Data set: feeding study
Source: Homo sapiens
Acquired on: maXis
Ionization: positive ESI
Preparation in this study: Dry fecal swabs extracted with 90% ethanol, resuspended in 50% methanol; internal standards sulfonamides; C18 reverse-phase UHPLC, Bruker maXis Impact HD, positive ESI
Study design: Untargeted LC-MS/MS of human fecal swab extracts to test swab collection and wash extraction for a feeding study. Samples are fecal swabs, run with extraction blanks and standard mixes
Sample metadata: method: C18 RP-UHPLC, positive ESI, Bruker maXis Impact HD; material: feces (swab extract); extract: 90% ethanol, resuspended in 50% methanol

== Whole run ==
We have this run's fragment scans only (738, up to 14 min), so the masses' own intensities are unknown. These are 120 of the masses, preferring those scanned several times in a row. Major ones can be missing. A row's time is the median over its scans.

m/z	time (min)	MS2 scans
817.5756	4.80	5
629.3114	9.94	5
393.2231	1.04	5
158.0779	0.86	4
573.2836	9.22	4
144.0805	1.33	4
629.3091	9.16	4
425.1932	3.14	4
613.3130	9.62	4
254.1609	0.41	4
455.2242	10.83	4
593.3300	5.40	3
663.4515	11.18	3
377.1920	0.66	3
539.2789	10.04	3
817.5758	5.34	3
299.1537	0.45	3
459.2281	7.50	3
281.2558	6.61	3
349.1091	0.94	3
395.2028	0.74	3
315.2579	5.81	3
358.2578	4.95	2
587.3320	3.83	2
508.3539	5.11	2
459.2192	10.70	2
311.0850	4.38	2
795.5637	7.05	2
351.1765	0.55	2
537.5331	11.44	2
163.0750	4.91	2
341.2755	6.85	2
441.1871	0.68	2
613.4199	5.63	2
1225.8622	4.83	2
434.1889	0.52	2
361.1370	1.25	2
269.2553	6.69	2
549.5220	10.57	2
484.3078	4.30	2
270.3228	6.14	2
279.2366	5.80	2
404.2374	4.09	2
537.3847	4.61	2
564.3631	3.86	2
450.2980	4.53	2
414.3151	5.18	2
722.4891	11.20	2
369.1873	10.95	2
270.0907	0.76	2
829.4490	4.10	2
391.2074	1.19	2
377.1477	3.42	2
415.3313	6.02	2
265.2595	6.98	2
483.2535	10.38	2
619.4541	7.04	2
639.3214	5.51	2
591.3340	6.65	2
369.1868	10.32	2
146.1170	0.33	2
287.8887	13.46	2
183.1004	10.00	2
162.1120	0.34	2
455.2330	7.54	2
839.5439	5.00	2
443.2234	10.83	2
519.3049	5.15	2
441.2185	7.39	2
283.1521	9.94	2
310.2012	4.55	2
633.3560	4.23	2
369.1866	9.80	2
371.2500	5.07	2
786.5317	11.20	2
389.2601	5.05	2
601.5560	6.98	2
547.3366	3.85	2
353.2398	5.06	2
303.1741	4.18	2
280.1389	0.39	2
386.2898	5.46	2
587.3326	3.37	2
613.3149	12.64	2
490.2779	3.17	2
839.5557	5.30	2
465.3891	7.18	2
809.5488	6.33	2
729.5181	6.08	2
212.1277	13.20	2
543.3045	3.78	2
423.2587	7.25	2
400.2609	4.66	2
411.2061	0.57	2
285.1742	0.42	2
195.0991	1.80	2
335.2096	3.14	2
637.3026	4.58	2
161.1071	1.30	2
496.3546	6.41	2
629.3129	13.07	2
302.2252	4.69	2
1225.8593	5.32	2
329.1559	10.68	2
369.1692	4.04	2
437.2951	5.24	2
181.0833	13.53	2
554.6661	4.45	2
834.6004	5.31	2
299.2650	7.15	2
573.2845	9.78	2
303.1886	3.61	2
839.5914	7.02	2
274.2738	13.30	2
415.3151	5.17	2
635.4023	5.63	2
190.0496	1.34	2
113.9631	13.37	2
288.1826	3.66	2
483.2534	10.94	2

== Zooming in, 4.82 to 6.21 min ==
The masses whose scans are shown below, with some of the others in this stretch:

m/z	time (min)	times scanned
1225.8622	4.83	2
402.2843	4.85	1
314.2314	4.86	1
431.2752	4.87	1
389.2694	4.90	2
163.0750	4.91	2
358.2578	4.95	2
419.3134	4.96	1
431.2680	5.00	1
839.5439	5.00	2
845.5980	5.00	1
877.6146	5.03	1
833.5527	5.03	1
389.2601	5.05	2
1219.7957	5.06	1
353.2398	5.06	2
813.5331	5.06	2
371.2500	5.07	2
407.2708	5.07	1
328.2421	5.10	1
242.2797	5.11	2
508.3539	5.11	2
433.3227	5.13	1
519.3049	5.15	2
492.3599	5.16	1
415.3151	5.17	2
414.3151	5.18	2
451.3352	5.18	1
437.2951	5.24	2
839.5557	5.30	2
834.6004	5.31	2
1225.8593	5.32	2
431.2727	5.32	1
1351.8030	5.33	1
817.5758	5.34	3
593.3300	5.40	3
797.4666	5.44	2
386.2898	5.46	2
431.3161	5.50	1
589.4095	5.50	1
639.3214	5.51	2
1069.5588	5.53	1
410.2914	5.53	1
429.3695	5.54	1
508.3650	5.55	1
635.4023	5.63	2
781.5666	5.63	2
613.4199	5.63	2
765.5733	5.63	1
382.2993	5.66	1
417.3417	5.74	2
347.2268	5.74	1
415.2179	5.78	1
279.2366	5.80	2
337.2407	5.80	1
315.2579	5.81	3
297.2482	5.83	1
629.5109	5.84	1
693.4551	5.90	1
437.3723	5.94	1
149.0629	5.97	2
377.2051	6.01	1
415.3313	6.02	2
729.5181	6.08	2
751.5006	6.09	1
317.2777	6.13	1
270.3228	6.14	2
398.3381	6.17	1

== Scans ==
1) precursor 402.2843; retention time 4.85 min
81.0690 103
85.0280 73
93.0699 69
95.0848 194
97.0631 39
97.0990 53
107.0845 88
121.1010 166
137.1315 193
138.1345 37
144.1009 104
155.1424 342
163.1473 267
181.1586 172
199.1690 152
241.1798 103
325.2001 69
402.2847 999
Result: Likely formula C21H39NO6 ([M+H]+, ion C21H40NO6+).
Peak formulas, by exact mass: 402.2847 C21H40NO6+ (precursor); 325.2001 C18H29O5+; 241.1798 C14H25O3+ (loss of C7H15NO3); 199.1690 C12H23O2+; 181.1586 C12H21O+; 163.1473 C12H19+; 155.1424 C10H19O+; 144.1009 C7H14NO2+; 137.1315 C10H17+; 121.1010 C9H13+; 107.0845 C8H11+; 97.0990 C7H13+; 97.0631 C6H9O+; 95.0848 C7H11+; 93.0699 C7H9+; 85.0280 C4H5O2+; 81.0690 C6H9+

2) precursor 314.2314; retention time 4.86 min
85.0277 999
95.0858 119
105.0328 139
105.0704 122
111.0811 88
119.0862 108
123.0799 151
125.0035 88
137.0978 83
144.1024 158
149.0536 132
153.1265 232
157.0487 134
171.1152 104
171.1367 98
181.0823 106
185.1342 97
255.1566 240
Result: Level 3: CAR 10:1 | C17H31NO4 | [M+H]+. The chain is known only by its carbons and double bonds.
Peak formulas, by exact mass: 255.1566 C14H23O4+ (loss of C3H9N); 171.1367 C10H19O2+ (loss of C7H13NO2); 171.1152 C13H15+; 157.0487 C7H9O4+ (loss of C10H23N); 153.1265 C10H17O+ (loss of C7H15NO3); 144.1024 C7H14NO2+ (loss of C10H18O2); 119.0862 C9H11+; 111.0811 C7H11O+; 105.0704 C8H9+; 105.0328 C7H5O+; 95.0858 C7H11+; 85.0277 C4H5O2+

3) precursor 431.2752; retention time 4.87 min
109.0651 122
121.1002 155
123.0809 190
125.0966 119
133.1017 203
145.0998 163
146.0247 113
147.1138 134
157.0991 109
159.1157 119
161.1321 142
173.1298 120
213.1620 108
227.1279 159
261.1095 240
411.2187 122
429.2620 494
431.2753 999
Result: Tentative formulas, best first: C21H39N2O7+, score 0.11.

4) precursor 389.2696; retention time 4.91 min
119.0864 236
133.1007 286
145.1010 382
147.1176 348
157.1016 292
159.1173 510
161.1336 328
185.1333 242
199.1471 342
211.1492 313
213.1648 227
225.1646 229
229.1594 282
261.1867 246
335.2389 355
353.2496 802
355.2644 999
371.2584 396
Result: Ion formula C24H37O4+; adduct and structure open. Likely class: Steroids and steroid derivatives. A better scan would help confirm this.
Peak formulas, by exact mass: 371.2584 C24H35O3+ (loss of H2O); 353.2496 C24H33O2+ (loss of 2 H2O); 335.2389 C24H31O+ (loss of 3 H2O); 261.1867 C17H25O2+ (loss of C7H12O2); 229.1594 C16H21O+ (loss of C8H16O3); 225.1646 C17H21+ (loss of C7H16O4); 213.1648 C16H21+ (loss of C8H16O4); 211.1492 C16H19+ (loss of C8H18O4); 199.1471 C15H19+ (loss of C9H18O4); 185.1333 C14H17+; 161.1336 C12H17+; 159.1173 C12H15+; 157.1016 C12H13+; 147.1176 C11H15+; 145.1010 C11H13+; 133.1007 C10H13+; 119.0864 C9H11+

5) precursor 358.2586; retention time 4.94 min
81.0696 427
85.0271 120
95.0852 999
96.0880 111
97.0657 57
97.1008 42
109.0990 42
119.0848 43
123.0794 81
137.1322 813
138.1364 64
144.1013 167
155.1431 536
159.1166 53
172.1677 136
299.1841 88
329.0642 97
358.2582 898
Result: Likely formula C19H35NO5 ([M+H]+, ion C19H36NO5+).
Peak formulas, by exact mass: 358.2582 C19H36NO5+ (precursor); 299.1841 C16H27O5+ (loss of C3H9N); 172.1677 C10H22NO+ (loss of C9H14O4); 159.1166 C12H15+; 155.1431 C10H19O+; 144.1013 C7H14NO2+; 137.1322 C10H17+; 119.0848 C9H11+; 109.0990 C8H13+; 97.1008 C7H13+; 97.0657 C6H9O+; 95.0852 C7H11+; 85.0271 C4H5O2+; 81.0696 C6H9+

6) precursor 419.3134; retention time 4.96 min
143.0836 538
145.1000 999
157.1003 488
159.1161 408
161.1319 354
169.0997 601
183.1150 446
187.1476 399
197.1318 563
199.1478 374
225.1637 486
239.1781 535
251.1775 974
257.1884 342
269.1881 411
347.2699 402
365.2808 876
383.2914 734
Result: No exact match. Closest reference: 5beta-Bufol, CC(CCCC(C)(O)CO)C1CCC2C3C(O)CC4CC(O)CCC4(C)C3CC(O)C12C ([M+H-H2O]+ 435.3469), shifted by -16.0313 (-CH4). Ion formula C26H43O4+. The scaffold is a hypothesis.
Peak formulas, by exact mass: 383.2914 C26H39O2+ (loss of 2 H2O); 365.2808 C26H37O+ (loss of 3 H2O); 347.2699 C26H35+; 257.1884 C18H25O+ (loss of C8H18O3); 225.1637 C17H21+; 199.1478 C15H19+; 197.1318 C15H17+; 187.1476 C14H19+; 183.1150 C14H15+; 169.0997 C13H13+; 161.1319 C12H17+; 159.1161 C12H15+; 157.1003 C12H13+; 145.1000 C11H13+; 143.0836 C11H11+

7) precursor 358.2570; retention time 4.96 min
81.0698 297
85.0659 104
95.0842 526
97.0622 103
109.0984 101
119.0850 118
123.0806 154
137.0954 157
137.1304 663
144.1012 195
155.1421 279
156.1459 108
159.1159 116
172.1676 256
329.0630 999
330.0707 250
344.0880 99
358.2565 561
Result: Likely formula C19H35NO5 ([M+H]+, ion C19H36NO5+). A better scan would help confirm this.
Peak formulas, by exact mass: 358.2565 C19H36NO5+ (precursor); 172.1676 C10H22NO+ (loss of C9H14O4); 159.1159 C12H15+; 155.1421 C10H19O+; 144.1012 C7H14NO2+; 137.1304 C10H17+; 137.0954 C9H13O+; 119.0850 C9H11+; 95.0842 C7H11+; 85.0659 C5H9O+; 81.0698 C6H9+

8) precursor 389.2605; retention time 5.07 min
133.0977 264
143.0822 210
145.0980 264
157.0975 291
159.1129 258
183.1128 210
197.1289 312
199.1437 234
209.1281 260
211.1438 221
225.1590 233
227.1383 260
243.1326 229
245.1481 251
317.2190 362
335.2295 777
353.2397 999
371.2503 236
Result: Precursor loses H2O to 371.2503, 2 H2O to 353.2397, 3 H2O to 335.2295. Tentative formulas, best first: C19H37N2O6+, score 0.29.

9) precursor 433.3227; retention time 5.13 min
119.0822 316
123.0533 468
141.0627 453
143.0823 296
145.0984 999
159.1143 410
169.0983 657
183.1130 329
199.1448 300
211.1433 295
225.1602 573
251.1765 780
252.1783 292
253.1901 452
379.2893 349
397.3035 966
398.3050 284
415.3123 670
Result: Precursor loses H2O to 415.3123, 2 H2O to 397.3035, 3 H2O to 379.2893.

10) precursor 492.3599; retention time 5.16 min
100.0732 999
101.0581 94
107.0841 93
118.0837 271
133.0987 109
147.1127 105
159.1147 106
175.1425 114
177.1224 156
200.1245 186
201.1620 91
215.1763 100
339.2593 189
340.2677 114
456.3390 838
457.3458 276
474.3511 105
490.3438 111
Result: Precursor loses H2O to 474.3511, 2 H2O to 456.3390.

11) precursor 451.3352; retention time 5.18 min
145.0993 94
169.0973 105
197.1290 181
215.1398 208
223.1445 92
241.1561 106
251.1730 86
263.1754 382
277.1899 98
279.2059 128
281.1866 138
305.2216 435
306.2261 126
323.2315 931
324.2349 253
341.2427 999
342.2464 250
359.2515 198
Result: Ion formula probably C27H47O5+. A better scan would help confirm this. Much of the strong signal is not assigned to this ion.

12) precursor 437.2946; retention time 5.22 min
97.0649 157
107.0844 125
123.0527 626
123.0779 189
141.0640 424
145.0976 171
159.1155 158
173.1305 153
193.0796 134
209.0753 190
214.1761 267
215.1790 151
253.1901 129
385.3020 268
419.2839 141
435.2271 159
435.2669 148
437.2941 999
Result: Ion formula probably C24H41N2O5+. A better scan would help confirm this.
Peak formulas, by exact mass: 437.2941 C24H41N2O5+ (precursor); 419.2839 C24H39N2O4+ (loss of H2O); 253.1901 C14H25N2O2+ (loss of C10H16O3); 215.1790 C16H23+; 193.0796 C6H13N2O5+; 173.1305 C13H17+; 159.1155 C12H15+; 145.0976 C6H13N2O2+; 141.0640 C6H9N2O2+; 107.0844 C8H11+; 97.0649 C6H9O+

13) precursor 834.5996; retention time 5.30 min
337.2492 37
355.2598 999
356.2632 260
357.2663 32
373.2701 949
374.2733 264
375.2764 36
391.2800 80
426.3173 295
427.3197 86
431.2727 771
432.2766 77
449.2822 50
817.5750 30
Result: Ion formula C48H84NO10+; adduct and structure open. Likely class: Steroids and steroid derivatives.
Peak formulas, by exact mass: 449.2822 C33H37O+; 391.2800 C24H39O4+; 373.2701 C24H37O3+; 355.2598 C24H35O2+

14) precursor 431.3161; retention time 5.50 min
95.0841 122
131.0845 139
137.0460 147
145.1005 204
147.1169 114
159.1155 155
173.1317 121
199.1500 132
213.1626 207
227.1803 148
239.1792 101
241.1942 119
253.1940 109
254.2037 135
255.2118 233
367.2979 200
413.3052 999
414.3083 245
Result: Ion formula C27H43O4+; adduct and structure open. Likely class: Steroids and steroid derivatives.
Peak formulas, by exact mass: 413.3052 C27H41O3+ (loss of H2O); 367.2979 C26H39O+ (loss of CH2O2 + H2O); 255.2118 C19H27+ (loss of C8H16O4); 253.1940 C19H25+ (loss of C8H18O4); 241.1942 C18H25+ (loss of C9H18O4); 239.1792 C18H23+ (loss of C9H20O4); 227.1803 C17H23+; 213.1626 C16H21+; 173.1317 C13H17+; 159.1155 C12H15+; 147.1169 C11H15+; 145.1005 C11H13+; 131.0845 C10H11+; 95.0841 C7H11+

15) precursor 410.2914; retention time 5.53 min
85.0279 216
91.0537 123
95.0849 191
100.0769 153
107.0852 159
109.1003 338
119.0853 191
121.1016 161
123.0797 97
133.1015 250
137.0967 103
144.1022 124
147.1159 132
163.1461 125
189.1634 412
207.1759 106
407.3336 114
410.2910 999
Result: CAR 16:3;O, C23H39NO5, [M+H]+; acylcarnitine by its class-specific fragments.
Peak formulas, by exact mass: 410.2910 C23H40NO5+ (precursor); 207.1759 C14H23O+; 189.1634 C14H21+; 163.1461 C12H19+; 147.1159 C11H15+; 144.1022 C7H14NO2+; 137.0967 C9H13O+; 133.1015 C10H13+; 121.1016 C9H13+; 119.0853 C9H11+; 109.1003 C8H13+; 107.0852 C8H11+; 100.0769 C5H10NO+; 95.0849 C7H11+; 91.0537 C7H7+; 85.0279 C4H5O2+

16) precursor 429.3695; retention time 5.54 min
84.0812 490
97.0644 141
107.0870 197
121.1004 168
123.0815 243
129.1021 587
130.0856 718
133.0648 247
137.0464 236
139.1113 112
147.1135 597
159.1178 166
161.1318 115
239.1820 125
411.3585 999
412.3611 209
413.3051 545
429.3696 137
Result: Precursor loses H2O to 411.3585. Low-mass fragments fit 107.0870 C8H11+, 84.0812 C5H10N+. Often a marker: 84.0812 (lysine or pipecolate immonium); isomers are possible. Tentative formulas, best first: C24H49N2O4+, score 0.44.

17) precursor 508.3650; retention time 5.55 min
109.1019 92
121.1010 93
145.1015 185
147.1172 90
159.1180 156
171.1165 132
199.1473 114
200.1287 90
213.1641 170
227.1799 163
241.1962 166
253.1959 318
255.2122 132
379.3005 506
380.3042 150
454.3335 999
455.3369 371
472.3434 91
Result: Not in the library, but it fragments like Anhydroscymnol (CC(CCC1OCC1CO)C1CCC2C3C(O)CC4CC(O)CCC4(C)C3CC(O)C12C) offset by +57.0215 = +C2H3NO. That gives C29H49NO6 ([M+H]+). The formula is firmer than the structure.
Peak formulas, by exact mass: 472.3434 C29H46NO4+ (loss of 2 H2O); 454.3335 C29H44NO3+ (loss of 3 H2O); 255.2122 C19H27+; 253.1959 C19H25+; 227.1799 C17H23+; 213.1641 C16H21+; 199.1473 C15H19+; 171.1165 C13H15+; 159.1180 C12H15+; 147.1172 C11H15+; 145.1015 C11H13+; 109.1019 C8H13+

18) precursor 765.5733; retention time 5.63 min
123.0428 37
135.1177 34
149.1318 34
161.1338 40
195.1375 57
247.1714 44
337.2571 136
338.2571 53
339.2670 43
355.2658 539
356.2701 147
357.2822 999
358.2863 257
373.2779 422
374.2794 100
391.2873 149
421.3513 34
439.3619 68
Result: Likely formula C48H76O7 ([M+H]+, ion C48H77O7+).

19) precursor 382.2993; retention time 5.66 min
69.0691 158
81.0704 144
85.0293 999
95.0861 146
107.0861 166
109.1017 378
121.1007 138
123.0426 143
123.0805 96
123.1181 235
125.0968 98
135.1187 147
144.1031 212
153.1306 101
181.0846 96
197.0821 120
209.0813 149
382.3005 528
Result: Low-mass fragments fit 144.1031 C7H14NO2+, 123.1181 C9H15+, 109.1017 C8H13+, 107.0861 C8H11+, 95.0861 C7H11+, 85.0293 C4H5O2+, 81.0704 C6H9+, 69.0691 C5H9+.

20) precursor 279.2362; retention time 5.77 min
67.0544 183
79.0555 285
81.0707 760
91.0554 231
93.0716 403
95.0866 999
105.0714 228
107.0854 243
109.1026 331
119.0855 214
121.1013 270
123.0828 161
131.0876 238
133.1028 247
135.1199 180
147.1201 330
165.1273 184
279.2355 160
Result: Low-mass fragments fit 109.1026 C8H13+, 95.0866 C7H11+, 79.0555 C6H7+.

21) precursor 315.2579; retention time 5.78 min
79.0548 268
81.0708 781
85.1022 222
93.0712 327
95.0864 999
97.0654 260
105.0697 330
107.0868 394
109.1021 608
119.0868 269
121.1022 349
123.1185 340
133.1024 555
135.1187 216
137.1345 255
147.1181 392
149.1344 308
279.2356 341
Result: Precursor loses 2 H2O to 279.2356. Low-mass fragments fit 109.1021 C8H13+, 107.0868 C8H11+, 95.0864 C7H11+, 93.0712 C7H9+, 85.1022 C6H13+, 81.0708 C6H9+, 79.0548 C6H7+.

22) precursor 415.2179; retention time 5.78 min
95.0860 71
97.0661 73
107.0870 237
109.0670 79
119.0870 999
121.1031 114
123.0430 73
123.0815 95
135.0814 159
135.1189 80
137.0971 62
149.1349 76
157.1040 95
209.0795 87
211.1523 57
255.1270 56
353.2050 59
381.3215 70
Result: Low-mass fragments fit 107.0870 C8H11+, 97.0661 C6H9O+, 95.0860 C7H11+. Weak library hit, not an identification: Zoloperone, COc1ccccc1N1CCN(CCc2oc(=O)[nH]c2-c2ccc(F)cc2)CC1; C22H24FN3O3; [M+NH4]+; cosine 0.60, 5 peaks.

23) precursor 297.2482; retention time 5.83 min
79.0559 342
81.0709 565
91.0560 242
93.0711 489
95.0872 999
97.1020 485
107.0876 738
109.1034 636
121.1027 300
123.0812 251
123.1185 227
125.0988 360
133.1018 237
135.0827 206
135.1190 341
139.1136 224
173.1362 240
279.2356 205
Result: Precursor loses H2O to 279.2356. Low-mass fragments fit 97.1020 C7H13+, 93.0711 C7H9+, 81.0709 C6H9+.

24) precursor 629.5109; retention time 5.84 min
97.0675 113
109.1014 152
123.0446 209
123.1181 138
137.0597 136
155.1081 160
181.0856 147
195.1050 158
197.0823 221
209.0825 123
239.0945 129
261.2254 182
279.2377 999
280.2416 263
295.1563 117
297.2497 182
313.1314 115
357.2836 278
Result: Low-mass fragments fit 123.1181 C9H15+, 109.1014 C8H13+.

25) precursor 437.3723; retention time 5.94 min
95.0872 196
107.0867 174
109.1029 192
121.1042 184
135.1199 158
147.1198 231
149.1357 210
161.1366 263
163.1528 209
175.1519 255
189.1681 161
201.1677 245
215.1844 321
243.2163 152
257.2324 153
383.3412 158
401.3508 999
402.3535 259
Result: Precursor loses 2 H2O to 401.3508, 3 H2O to 383.3412. Low-mass fragments fit 163.1528 C6H19N4O+, 107.0867 C8H11+.

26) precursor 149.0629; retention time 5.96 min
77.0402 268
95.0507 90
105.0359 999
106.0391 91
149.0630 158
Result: Tentative formulas, best first: C6H13O2S+, score 0.55. If right, neutral C6H12O2S, [M+H]+.

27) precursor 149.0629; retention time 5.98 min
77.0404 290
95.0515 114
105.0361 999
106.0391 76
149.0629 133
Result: Tentative formulas, best first: C6H13O2S+, score 0.53. If right, neutral C6H12O2S, [M+H]+. Under C6H13O2S+: fragments: 105.0361 C4H9OS+, 77.0404 C3H9S+.

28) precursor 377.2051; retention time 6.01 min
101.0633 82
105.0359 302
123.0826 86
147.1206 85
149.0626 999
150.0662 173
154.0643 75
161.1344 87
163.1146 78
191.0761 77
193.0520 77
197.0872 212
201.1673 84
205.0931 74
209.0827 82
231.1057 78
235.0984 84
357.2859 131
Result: Unknown.

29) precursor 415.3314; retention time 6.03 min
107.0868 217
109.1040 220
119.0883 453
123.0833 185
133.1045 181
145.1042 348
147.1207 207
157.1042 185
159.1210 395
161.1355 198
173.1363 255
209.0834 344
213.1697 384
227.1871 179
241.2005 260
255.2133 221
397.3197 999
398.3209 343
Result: Precursor loses H2O to 397.3197. Low-mass fragments fit 107.0868 C8H11+.

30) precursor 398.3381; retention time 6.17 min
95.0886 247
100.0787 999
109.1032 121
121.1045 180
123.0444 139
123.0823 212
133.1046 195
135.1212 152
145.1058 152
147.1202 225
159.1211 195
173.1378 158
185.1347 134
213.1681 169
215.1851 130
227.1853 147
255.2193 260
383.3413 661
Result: Unknown.

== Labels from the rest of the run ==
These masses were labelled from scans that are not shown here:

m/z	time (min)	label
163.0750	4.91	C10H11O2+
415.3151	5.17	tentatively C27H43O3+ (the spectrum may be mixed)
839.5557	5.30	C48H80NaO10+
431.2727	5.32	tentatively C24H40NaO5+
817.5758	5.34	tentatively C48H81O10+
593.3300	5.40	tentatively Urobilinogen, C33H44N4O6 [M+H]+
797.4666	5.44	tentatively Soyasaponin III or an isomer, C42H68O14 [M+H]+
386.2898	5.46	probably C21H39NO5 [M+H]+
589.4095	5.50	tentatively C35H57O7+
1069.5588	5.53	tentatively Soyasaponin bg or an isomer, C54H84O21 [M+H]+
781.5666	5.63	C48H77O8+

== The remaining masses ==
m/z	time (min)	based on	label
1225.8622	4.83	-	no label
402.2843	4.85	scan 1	probably C21H39NO6 [M+H]+
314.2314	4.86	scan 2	CAR 10:1, C17H31NO4 [M+H]+
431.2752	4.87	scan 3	no label
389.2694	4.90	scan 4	probably C24H37O4+
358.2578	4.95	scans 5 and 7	probably C19H35NO5 [M+H]+
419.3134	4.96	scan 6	C26H43O4+
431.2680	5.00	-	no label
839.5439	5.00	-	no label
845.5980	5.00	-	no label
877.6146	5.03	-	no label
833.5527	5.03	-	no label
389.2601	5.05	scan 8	no label
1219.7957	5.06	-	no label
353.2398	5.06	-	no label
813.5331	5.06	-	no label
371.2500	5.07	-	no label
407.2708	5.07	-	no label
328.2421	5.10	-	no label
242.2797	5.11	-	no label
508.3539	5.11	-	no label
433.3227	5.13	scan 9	no label
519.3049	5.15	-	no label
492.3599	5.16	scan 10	no label
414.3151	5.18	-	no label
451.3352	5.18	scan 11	tentatively C27H47O5+ (the spectrum may be mixed)
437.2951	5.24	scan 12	tentatively C24H41N2O5+
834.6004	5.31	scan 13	C48H84NO10+
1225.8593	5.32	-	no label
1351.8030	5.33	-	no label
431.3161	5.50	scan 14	C27H43O4+
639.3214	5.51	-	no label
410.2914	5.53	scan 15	CAR 16:3;O, C23H39NO5 [M+H]+
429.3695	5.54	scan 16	no label
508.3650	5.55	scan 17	probably C29H49NO6 [M+H]+
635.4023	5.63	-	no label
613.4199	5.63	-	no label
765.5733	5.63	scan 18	probably C48H76O7 [M+H]+
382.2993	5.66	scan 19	no label
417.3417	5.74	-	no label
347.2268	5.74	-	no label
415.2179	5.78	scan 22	no label
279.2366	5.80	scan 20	no label
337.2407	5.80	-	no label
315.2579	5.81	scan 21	no label
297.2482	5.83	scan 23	no label
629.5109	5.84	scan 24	no label
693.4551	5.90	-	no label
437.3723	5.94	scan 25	no label
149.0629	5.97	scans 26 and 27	no label
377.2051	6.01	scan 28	no label
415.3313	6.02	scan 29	no label
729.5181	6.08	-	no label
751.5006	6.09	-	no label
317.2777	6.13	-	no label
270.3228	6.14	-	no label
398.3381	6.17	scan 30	no label